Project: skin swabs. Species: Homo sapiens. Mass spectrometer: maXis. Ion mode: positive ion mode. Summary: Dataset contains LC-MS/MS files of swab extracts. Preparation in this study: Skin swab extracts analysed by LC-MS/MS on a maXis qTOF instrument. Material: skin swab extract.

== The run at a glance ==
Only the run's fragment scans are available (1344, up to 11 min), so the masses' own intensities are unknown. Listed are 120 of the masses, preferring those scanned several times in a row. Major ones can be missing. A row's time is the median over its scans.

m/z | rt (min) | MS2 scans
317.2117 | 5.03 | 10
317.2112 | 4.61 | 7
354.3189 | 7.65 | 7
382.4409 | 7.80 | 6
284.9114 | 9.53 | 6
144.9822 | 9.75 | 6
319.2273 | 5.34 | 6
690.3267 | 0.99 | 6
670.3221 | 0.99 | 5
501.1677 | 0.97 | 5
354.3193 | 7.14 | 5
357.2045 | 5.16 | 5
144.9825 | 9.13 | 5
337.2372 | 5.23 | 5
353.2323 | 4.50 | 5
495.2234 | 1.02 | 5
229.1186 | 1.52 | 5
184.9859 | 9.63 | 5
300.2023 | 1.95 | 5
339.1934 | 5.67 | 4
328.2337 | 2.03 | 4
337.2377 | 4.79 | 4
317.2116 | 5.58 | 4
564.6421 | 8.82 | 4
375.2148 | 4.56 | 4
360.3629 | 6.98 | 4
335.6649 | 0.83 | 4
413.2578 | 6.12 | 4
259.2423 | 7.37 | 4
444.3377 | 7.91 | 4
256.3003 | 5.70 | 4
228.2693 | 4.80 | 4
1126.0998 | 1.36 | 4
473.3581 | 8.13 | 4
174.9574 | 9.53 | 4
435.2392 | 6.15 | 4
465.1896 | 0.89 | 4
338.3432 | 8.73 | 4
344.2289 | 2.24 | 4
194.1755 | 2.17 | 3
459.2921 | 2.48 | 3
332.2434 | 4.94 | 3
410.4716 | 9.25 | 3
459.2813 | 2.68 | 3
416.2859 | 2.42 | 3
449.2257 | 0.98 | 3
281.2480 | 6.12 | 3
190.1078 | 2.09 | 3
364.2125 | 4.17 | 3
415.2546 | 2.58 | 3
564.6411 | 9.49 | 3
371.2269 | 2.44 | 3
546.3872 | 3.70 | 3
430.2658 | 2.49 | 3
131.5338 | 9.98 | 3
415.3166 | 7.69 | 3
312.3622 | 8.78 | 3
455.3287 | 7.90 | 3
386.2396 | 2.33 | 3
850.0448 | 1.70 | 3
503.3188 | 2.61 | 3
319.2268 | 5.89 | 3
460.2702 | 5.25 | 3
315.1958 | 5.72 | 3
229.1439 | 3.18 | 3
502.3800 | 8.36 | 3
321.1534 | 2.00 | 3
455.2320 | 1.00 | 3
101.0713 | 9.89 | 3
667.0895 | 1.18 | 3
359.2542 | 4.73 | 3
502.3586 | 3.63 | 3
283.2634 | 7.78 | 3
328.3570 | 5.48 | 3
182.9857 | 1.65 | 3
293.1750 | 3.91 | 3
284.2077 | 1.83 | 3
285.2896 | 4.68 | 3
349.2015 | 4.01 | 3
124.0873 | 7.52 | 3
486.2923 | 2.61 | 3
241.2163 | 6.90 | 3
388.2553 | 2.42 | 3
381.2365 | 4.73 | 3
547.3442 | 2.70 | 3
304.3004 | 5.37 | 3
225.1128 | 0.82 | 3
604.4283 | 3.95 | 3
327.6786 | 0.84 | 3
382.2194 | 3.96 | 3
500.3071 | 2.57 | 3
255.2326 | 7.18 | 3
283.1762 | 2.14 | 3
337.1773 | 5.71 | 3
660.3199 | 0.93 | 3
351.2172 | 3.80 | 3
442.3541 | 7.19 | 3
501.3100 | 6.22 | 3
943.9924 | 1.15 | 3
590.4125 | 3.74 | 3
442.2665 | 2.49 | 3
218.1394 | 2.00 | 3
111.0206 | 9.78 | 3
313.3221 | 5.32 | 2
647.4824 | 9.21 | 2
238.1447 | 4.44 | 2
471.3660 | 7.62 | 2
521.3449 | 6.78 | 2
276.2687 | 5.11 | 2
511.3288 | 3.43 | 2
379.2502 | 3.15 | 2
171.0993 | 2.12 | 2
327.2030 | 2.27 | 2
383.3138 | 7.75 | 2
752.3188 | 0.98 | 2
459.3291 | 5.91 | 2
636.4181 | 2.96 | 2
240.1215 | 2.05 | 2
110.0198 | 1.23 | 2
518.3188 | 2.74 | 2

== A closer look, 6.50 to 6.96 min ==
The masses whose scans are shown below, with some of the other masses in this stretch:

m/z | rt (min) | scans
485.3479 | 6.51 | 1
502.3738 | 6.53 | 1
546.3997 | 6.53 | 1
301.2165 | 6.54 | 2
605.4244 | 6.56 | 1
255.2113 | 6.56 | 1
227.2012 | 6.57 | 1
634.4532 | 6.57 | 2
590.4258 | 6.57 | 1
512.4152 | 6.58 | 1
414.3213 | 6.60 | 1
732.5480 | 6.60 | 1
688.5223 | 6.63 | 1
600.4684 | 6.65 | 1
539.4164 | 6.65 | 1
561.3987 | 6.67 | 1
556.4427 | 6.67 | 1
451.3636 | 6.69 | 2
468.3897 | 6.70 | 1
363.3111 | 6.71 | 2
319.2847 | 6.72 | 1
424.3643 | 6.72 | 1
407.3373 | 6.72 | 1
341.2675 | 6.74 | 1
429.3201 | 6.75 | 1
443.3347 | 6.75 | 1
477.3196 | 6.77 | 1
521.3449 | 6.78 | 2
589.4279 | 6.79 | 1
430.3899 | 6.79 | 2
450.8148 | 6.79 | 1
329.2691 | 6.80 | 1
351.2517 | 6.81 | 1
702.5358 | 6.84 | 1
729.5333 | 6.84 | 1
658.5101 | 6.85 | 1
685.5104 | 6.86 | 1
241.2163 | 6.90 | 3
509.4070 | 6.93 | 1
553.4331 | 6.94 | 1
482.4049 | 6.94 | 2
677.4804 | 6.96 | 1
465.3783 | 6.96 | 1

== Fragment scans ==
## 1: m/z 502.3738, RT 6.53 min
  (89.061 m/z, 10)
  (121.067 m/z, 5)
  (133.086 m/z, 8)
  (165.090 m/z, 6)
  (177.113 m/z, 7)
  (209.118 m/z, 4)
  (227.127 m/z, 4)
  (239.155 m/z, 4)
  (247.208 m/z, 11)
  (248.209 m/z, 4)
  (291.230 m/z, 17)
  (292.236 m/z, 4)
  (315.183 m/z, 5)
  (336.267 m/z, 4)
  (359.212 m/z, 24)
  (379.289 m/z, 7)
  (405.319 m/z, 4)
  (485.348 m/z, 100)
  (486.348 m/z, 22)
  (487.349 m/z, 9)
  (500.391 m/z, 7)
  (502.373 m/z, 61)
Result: Best ion formula, uncertain: C27H52NO7+. A better scan would help confirm this. (p = 0.87).
Fragment ions: 121.067: C8H9O+; 165.090: C10H13O2+; 209.118: C12H17O3+; 227.127: C12H19O4+; 247.208: C17H27O+; 315.183: C16H27O6+; 485.348: C27H49O7+; 486.348: C26H48NO7+; 502.373: C27H52NO7+ precursor

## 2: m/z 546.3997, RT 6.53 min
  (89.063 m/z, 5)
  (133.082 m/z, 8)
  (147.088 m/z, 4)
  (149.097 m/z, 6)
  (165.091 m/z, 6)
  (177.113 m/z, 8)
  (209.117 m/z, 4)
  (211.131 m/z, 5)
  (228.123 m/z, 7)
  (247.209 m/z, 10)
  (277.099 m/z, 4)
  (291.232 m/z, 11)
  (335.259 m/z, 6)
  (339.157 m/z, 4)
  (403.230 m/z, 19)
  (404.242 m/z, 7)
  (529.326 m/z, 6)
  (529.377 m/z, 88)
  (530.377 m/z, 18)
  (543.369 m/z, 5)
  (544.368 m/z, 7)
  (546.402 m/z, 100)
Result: C29H56NO8+; most likely C29H52O8 as [M+NH4]+. No structure assigned. (p = 0.92). Class: Benzene and substituted derivatives. A better scan would help confirm this.
Fragment ions: 149.097: C10H13O+; 165.091: C10H13O2+; 209.117: C12H17O3+; 211.131: C12H19O3+; 228.123: C11H18NO4+; 291.232: C19H31O2+; 403.230: C20H35O8+; 529.377: C29H53O8+; 546.402: C29H56NO8+ precursor
Chance of each structure for C29H52O8 [M+NH4]+: CCCCCCC(C)(C)c1ccc(OCCOCCOCCOCCOCCOCCOCCO)cc1 0.37; CCCCCCCCCc1ccc(OCCOCCOCCOCCOCCOCCOCCO)cc1 0.08; CCCCCC(C)(CC)c1ccc(OCCOCCOCCOCCOCCOCCOCCO)cc1 0.03; not listed 0.52

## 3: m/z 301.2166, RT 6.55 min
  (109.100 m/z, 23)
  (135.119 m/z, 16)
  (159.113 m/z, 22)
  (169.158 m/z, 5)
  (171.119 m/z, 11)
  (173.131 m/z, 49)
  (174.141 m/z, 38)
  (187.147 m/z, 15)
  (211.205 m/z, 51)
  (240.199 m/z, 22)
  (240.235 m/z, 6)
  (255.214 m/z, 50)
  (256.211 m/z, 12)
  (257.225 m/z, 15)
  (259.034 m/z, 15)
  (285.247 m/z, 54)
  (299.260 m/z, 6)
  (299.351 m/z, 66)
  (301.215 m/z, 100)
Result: Best ion formula, uncertain: C20H29O2+.

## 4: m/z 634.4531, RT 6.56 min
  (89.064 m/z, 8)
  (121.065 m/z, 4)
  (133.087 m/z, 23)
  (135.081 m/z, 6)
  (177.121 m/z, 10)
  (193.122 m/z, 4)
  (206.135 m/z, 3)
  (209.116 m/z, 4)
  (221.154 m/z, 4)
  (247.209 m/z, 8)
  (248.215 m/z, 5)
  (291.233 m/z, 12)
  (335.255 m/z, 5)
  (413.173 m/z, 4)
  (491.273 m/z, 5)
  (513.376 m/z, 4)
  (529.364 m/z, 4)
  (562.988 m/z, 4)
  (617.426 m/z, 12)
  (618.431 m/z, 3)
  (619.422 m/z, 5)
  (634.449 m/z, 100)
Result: Likely Nonoxynol-9, CCCCCCCCCc1ccc(OCCOCCOCCOCCOCCOCCOCCOCCOCCO)cc1 (C33H60O10, [M+NH4]+). (p = 0.78).
Fragment ions: 121.065: C8H9O+; 133.087: C6H13O3+; 135.081: C9H11O+; 193.122: C12H17O2+; 209.116: C12H17O3+; 221.154: C14H21O2+; 291.233: C19H31O2+; 335.255: C21H35O3+; 513.376: C29H53O7+; 617.426: C33H61O10+; 634.449: C33H64NO10+ precursor
Chance of each structure for C33H60O10 [M+NH4]+: Nonoxynol-9, CCCCCCCCCc1ccc(OCCOCCOCCOCCOCCOCCOCCOCCOCCO)cc1 0.78; CCC(C)CCC(CC)c1ccc(OCCOCCOCCOCCOCCOCCOCCOCCOCCO)cc1 0.04; CCCCCCCCCc1ccccc1OCCOCCOCCOCCOCCOCCOCCOCCOCCO 0.04; CCC(C)CC(C)(CC)c1ccc(OCCOCCOCCOCCOCCOCCOCCOCCOCCO)cc1 0.04; not listed 0.10

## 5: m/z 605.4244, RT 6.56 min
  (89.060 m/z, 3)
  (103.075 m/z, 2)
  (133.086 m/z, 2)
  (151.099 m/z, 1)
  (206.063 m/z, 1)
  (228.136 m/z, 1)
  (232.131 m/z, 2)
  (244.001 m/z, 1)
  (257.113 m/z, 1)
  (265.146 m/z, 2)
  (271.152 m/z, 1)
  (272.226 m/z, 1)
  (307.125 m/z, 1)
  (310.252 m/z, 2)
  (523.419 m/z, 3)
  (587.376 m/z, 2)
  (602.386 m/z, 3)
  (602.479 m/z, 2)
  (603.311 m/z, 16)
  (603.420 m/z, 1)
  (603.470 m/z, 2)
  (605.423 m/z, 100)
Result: Best ion formula, uncertain: C30H62NaO10+. This ion alone may not settle the call.

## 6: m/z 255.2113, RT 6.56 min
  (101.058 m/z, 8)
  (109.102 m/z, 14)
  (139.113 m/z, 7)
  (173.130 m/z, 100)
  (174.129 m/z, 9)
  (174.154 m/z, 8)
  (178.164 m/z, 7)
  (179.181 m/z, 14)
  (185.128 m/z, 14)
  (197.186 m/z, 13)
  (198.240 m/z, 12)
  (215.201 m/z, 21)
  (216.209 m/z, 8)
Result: The ion is C19H27+. A better scan would help confirm this. (p = 0.98).
Fragment ions: 109.102: C8H13+; 173.130: C13H17+; 179.181: C13H23+

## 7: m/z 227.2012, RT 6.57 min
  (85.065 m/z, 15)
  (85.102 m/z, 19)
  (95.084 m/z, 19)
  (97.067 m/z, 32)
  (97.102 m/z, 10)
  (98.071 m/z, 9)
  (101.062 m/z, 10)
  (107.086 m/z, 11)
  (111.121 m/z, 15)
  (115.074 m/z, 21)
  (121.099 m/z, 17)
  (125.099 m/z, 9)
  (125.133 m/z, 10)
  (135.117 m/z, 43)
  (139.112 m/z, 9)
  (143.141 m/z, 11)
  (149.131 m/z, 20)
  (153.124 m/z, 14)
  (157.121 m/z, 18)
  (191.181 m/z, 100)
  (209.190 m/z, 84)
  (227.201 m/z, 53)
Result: Tentatively delta-Tetradecalactone, CCCCCCCCCC1CCCC(=O)O1 or a related isomer (C14H26O2, [M+H]+). (p = 0.51).
Fragment ions: 85.065: C5H9O+; 85.102: C6H13+; 95.084: C7H11+; 97.102: C7H13+; 107.086: C8H11+; 115.074: C6H11O2+; 125.133: C9H17+; 139.112: C9H15O+; 143.141: C9H19O+; 149.131: C11H17+; 157.121: C9H17O2+; 191.181: C14H23+; 209.190: C14H25O+; 227.201: C14H27O2+ precursor
Chance of each structure for C14H26O2 [M+H]+: delta-Tetradecalactone, CCCCCCCCCC1CCCC(=O)O1 0.36; gamma-Tetradecalactone, CCCCCCCCCCC1CCC(=O)O1 0.07; 8-heptyloxocan-2-one, CCCCCCCC1CCCCCC(=O)O1 0.04; not listed 0.53

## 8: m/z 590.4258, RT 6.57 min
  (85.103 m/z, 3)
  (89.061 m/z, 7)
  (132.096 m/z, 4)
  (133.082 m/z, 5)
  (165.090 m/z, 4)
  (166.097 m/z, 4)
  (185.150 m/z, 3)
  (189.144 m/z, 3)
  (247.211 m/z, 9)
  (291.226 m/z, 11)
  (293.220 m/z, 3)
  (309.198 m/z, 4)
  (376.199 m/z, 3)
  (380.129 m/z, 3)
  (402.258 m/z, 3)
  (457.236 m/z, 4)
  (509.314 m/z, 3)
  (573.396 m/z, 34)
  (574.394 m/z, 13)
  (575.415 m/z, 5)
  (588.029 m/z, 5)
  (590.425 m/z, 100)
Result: Best ion formula, uncertain: C31H60NO9+. (p = 0.74).
Fragment ions: 165.090: C10H13O2+; 376.199: C17H30NO8+; 573.396: C31H57O9+; 574.394: C30H56NO9+; 590.425: C31H60NO9+ precursor

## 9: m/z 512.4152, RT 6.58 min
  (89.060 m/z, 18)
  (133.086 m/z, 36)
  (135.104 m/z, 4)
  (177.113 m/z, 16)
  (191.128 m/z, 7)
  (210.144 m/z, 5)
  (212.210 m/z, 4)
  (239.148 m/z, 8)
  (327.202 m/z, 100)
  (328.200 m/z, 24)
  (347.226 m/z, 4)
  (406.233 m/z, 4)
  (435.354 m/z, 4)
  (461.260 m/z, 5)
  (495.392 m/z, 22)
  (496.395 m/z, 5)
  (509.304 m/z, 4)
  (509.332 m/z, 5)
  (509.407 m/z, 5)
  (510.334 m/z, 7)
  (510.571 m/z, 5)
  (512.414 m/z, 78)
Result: The ion is C26H58NO8+. (p = 0.99). Class: Organooxygen compounds.
Fragment ions: 89.060: C4H9O2+; 133.086: C6H13O3+; 177.113: C8H17O4+; 191.128: C9H19O4+; 239.148: C10H23O6+; 327.202: C14H31O8+; 328.200: C13H30NO8+; 495.392: C26H55O8+; 512.414: C26H58NO8+ precursor

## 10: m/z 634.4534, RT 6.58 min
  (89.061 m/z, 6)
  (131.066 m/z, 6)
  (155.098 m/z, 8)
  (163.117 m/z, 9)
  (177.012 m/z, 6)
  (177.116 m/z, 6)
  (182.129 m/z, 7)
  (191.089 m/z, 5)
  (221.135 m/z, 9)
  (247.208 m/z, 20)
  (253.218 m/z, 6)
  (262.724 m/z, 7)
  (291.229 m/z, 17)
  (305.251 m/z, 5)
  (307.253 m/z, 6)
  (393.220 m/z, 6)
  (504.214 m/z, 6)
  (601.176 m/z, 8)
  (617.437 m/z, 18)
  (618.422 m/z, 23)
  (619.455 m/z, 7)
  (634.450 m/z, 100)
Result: Best ion formula, uncertain: C33H64NO10+.

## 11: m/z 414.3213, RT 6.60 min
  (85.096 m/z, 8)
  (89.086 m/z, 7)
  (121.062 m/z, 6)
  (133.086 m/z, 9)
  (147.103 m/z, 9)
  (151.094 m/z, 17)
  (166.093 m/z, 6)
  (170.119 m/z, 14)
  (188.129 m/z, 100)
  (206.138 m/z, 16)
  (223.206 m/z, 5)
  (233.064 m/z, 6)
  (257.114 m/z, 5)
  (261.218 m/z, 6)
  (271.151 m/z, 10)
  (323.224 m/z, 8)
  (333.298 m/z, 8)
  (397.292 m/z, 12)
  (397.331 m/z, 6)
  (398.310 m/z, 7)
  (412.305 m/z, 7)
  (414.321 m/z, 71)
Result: Mass differences fit NH3 to 397.292. Formula candidates: C23H44NO5+, score 0.72. Under C23H44NO5+: fragment formulas: 397.292 C23H41O5+, 333.298 C19H41O4+, 271.151 C14H23O5+, 223.206 C15H27O+, 206.138 C9H20NO4+, 188.129 C9H18NO3+, 170.119 C9H16NO2+.

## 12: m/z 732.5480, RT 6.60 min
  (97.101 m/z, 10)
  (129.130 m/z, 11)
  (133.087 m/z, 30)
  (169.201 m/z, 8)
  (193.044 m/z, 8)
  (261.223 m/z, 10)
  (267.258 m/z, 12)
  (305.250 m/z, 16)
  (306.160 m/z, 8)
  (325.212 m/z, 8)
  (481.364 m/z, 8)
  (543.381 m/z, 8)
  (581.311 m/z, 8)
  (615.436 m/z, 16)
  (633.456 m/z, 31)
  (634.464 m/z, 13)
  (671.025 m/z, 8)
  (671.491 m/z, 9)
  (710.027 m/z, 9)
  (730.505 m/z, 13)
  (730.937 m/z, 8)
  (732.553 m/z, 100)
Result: Best ion formula, uncertain: C36H78NO13+. A better scan would help confirm this. (p = 0.72).
Fragment ions: 97.101: C7H13+; 133.087: C6H13O3+; 261.223: C18H29O+; 305.250: C20H33O2+; 325.212: C22H29O2+; 615.436: C30H63O12+; 633.456: C34H65O10+; 671.491: C34H71O12+; 732.553: C36H78NO13+ precursor

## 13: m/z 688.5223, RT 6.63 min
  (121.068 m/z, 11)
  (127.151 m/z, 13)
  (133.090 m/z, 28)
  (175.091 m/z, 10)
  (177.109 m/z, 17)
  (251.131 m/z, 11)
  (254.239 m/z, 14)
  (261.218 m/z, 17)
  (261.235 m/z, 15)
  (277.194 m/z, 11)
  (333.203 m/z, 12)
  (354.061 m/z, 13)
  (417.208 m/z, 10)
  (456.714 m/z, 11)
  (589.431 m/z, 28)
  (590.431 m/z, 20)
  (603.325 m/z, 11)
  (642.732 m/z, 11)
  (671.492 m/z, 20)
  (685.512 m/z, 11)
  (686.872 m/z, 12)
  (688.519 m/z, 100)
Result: The ion is C34H74NO12+. A better scan would help confirm this.

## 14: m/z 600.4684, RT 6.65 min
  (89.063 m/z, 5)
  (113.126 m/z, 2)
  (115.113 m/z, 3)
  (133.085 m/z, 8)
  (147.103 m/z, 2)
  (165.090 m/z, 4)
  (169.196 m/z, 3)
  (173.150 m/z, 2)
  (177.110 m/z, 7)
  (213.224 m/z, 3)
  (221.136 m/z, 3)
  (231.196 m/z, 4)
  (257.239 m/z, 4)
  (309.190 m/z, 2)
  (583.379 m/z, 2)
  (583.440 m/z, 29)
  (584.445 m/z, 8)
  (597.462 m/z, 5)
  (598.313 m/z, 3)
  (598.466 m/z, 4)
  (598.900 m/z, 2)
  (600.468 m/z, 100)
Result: Tentatively Polidocanol, CCCCCCCCCCCCOCCOCCOCCOCCOCCOCCOCCOCCOCCO or a related isomer (C30H62O10, [M+NH4]+). (p = 0.62).
Fragment ions: 115.113: C7H15O+; 133.085: C6H13O3+; 147.103: C7H15O3+; 165.090: C10H13O2+; 169.196: C12H25+; 177.110: C8H17O4+; 213.224: C14H29O+; 221.136: C10H21O5+; 231.196: C13H27O3+; 309.190: C14H29O7+; 583.440: C30H63O10+; 600.468: C30H66NO10+ precursor

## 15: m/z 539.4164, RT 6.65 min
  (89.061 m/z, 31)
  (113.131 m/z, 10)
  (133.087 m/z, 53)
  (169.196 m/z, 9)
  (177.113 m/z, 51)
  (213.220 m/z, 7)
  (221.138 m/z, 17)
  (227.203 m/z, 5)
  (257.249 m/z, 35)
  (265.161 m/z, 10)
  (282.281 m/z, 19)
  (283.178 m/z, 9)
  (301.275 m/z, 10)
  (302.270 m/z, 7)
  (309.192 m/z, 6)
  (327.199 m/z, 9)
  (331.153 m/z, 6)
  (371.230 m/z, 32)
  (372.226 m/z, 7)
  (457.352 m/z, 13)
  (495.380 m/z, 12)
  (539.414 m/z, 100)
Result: C28H59O9+; most likely C28H58O9 as [M+H]+. No structure assigned. (p = 0.94). Class: Organooxygen compounds.
Fragment ions: 89.061: C4H9O2+; 113.131: C8H17+; 133.087: C6H13O3+; 169.196: C12H25+; 177.113: C8H17O4+; 213.220: C14H29O+; 221.138: C10H21O5+; 257.249: C16H33O2+; 301.275: C18H37O3+; 309.192: C14H29O7+; 327.199: C14H31O8+; 371.230: C16H35O9+; 457.352: C26H49O6+; 539.414: C28H59O9+ precursor
Chance of each structure for C28H58O9 [M+H]+: Octaethylene glycol monododecyl ether, CCCCCCCCCCCCOCCOCCOCCOCCOCCOCCOCCOCCO 0.50; not listed 0.50

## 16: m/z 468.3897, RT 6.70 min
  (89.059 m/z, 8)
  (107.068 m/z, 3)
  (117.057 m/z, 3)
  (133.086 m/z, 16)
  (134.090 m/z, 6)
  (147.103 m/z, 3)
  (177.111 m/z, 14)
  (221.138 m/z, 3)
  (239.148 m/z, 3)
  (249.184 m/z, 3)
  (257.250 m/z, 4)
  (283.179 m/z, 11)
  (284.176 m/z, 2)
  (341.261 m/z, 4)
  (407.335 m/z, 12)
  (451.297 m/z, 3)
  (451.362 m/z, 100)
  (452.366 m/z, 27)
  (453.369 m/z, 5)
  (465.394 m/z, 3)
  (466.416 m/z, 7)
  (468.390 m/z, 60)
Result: Tentatively Hexaethylene glycol monododecyl ether, CCCCCCCCCCCCOCCOCCOCCOCCOCCOCCO or a related isomer (C24H50O7, [M+NH4]+). (p = 0.68). Class: Organooxygen compounds.
Fragment ions: 407.335: C22H47O6+; 451.362: C24H51O7+; 468.390: C24H54NO7+ precursor

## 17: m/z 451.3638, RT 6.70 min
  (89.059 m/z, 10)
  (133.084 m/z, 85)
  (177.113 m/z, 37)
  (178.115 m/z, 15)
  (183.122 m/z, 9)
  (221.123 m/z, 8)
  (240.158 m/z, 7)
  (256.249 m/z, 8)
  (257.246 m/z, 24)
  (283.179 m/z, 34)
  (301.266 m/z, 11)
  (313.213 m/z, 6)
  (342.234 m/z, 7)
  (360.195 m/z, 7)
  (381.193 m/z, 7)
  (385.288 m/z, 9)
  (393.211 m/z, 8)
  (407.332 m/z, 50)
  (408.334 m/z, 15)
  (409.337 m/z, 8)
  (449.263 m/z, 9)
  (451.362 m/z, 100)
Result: Comes out with scan 16, and the two masses fit one molecule, C24H50O7, as [M+NH4]+ there and [M+H]+ here. That would make the ion C24H51O7+.
Fragment ions: 257.246: C16H33O2+; 407.332: C22H47O6+; 451.362: C24H51O7+ precursor
Chance of each structure for C24H50O7 [M+H]+: Hexaethylene glycol monododecyl ether, CCCCCCCCCCCCOCCOCCOCCOCCOCCOCCO 0.38; CC(C)CC(C)CC(CC(C)C)OCCOCCOCCOCCOCCOCCO 0.03; not listed 0.59

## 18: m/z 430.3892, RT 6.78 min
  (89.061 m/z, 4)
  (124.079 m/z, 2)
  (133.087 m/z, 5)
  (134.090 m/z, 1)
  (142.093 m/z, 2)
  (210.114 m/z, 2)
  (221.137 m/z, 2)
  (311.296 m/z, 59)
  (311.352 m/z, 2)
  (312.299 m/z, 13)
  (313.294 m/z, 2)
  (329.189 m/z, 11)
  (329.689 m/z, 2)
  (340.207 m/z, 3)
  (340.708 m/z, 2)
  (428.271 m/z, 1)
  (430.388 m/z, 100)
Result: Tentatively bis(2-hydroxyethyl)-methyl-(2-octadecanoyloxyethyl)azanium, CCCCCCCCCCCCCCCCCC(=O)OCC[N+](C)(CCO)CCO or a related isomer (C25H52NO4, [M]+). A better scan would help confirm this. (p = 0.56).
Fragment ions: 311.296: C20H39O2+; 430.388: C25H52NO4+ precursor

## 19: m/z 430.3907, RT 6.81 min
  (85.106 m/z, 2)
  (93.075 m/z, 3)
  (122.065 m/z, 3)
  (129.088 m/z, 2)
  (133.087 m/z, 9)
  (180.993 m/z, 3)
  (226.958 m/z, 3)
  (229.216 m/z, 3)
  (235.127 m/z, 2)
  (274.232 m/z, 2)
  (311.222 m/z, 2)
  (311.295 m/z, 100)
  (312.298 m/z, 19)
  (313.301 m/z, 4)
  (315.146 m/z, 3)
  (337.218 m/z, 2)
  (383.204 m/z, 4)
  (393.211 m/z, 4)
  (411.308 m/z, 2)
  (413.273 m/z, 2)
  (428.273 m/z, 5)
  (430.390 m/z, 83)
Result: Tentatively bis(2-hydroxyethyl)-methyl-(2-octadecanoyloxyethyl)azanium, CCCCCCCCCCCCCCCCCC(=O)OCC[N+](C)(CCO)CCO or a related isomer (C25H52NO4, [M]+). A better scan would help confirm this. (p = 0.55).
Fragment ions: 311.295: C20H39O2+; 430.390: C25H52NO4+ precursor

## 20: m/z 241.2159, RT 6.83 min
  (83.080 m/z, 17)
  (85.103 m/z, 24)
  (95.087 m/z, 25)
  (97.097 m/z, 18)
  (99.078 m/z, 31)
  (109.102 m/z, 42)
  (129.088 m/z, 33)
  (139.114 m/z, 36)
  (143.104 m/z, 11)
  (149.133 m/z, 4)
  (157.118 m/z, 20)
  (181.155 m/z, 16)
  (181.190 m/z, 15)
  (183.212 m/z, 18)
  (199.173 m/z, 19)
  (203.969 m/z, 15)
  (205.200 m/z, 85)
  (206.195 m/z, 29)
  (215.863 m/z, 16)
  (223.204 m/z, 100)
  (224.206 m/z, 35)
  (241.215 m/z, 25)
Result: The ion is C15H29O2+. Much of the strong signal is not assigned to this ion.

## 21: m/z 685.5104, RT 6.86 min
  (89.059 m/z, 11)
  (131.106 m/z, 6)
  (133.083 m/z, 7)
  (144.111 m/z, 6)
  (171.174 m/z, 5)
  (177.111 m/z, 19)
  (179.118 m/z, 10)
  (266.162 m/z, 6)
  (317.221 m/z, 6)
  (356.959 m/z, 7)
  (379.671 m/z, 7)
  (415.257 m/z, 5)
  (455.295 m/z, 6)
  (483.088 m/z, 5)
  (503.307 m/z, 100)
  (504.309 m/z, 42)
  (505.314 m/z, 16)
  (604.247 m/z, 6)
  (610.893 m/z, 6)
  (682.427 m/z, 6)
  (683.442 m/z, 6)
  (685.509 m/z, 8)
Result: The ion is C35H73O12+. This ion alone may not settle the call. (p = 0.92).
Fragment ions: 89.059: C4H9O2+; 131.106: C7H15O2+; 171.174: C11H23O+; 177.111: C8H17O4+; 415.257: C18H39O10+; 503.307: C22H47O12+; 685.509: C35H73O12+ precursor

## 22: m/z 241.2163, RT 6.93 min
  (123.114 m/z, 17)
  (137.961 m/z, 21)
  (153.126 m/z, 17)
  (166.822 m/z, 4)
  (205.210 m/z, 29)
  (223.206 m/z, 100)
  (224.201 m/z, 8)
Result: Best ion formula, uncertain: C15H29O2+. (p = 0.80).
Fragment ions: 153.126: C10H17O+; 223.206: C15H27O+
Chance of each structure for C15H28O2 [M+H]+: 4-(4-methylcyclohexyl)-2-propan-2-yloxan-4-ol, CC1CCC(C2(O)CCOC(C(C)C)C2)CC1 0.16; CC(C)(O)C1CCC2(C)CCCC(C)(O)C2C1 0.09; 2-ethyl-2-methyl-4-(3-methylcyclohexyl)oxan-4-ol, CCC1(C)CC(O)(C2CCCC(C)C2)CCO1 0.06; 7-epi-ent-eudesmane-5,11-diol, CC1CCCC2(C)CCC(C(C)(C)O)CC12O 0.06; not listed 0.63

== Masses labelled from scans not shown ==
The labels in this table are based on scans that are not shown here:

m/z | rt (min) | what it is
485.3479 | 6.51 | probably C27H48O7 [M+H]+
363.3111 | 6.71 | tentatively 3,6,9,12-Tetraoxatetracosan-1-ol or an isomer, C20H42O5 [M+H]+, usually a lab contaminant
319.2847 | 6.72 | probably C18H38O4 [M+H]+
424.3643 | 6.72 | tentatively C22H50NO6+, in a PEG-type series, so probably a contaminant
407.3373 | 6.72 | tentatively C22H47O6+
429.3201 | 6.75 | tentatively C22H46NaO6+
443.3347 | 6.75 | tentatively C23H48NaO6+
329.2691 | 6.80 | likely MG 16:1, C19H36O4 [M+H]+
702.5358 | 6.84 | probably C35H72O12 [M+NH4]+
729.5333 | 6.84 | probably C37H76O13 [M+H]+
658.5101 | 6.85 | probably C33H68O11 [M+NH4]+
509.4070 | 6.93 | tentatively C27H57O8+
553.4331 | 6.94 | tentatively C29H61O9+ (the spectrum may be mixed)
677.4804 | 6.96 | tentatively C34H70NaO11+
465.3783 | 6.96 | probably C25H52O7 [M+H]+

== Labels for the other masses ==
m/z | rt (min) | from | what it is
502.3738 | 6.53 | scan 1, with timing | probably [M+NH4]+ of the molecule that gives 485.3479 (C27H48O7)
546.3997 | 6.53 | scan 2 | probably C29H52O8 [M+NH4]+
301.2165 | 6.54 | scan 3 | tentatively C20H29O2+
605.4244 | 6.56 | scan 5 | tentatively C30H62NaO10+
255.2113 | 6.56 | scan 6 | probably C19H27+
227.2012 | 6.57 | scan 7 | tentatively delta-Tetradecalactone or an isomer, C14H26O2 [M+H]+
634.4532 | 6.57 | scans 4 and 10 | likely Nonoxynol-9, C33H60O10 [M+NH4]+, usually a lab contaminant
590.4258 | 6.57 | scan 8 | tentatively C31H60NO9+
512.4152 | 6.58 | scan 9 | C26H58NO8+, in a PEG-type series, so probably a contaminant
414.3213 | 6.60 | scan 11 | unlabelled
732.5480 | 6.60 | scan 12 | tentatively C36H78NO13+
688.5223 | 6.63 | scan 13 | probably C34H74NO12+
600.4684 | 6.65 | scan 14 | tentatively Polidocanol or an isomer, C30H62O10 [M+NH4]+, usually a lab contaminant
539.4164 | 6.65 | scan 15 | probably C28H58O9 [M+H]+
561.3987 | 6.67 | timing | probably [M+Na]+ of the molecule that gives 539.4164 (C28H58O9)
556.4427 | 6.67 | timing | probably [M+NH4]+ of the molecule that gives 539.4164 (C28H58O9)
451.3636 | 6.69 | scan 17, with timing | probably [M+H]+ of the molecule that gives 468.3897 (tentatively Hexaethylene glycol monododecyl ether or an isomer), usually a lab contaminant
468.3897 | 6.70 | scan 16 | tentatively Hexaethylene glycol monododecyl ether or an isomer, C24H50O7 [M+NH4]+, usually a lab contaminant
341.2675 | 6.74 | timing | probably [M+Na]+ of the molecule that gives 319.2847 (C18H38O4)
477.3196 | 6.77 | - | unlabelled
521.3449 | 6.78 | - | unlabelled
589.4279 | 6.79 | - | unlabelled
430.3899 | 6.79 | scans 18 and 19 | tentatively bis(2-hydroxyethyl)-methyl-(2-octadecanoyloxyethyl)azanium or an isomer, C25H52NO4 [M]+, usually a lab contaminant
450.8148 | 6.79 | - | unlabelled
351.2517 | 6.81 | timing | probably [M+Na]+ of the molecule that gives 329.2691 (likely MG 16:1)
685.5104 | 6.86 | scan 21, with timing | probably [M+H]+ of the molecule that gives 702.5358 (C35H72O12)
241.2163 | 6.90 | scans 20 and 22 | probably C15H29O2+ (the spectrum may be mixed)
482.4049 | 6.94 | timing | probably [M+NH4]+ of the molecule that gives 465.3783 (C25H52O7)

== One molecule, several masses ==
- At 6.51 min, 2 masses probably come from one molecule, C27H48O7: 485.3479 [M+H]+ and 502.3738 [M+NH4]+.
- At 6.65 min, 3 masses probably come from one molecule, C28H58O9: 539.4164 [M+H]+, 561.3987 [M+Na]+ and 556.4427 [M+NH4]+.
- At 6.70 min, 2 masses probably come from one molecule, tentatively Hexaethylene glycol monododecyl ether or an isomer (C24H50O7), usually a lab contaminant: 468.3897 [M+NH4]+ and 451.3636 [M+H]+.
- At 6.72 min, 2 masses probably come from one molecule, C18H38O4: 319.2847 [M+H]+ and 341.2675 [M+Na]+.
- At 6.80 min, 2 masses probably come from one molecule, likely MG 16:1 (C19H36O4): 329.2691 [M+H]+ and 351.2517 [M+Na]+.
- At 6.84 min, 2 masses probably come from one molecule, C35H72O12: 702.5358 [M+NH4]+ and 685.5104 [M+H]+.
- At 6.96 min, 2 masses probably come from one molecule, C25H52O7: 465.3783 [M+H]+ and 482.4049 [M+NH4]+.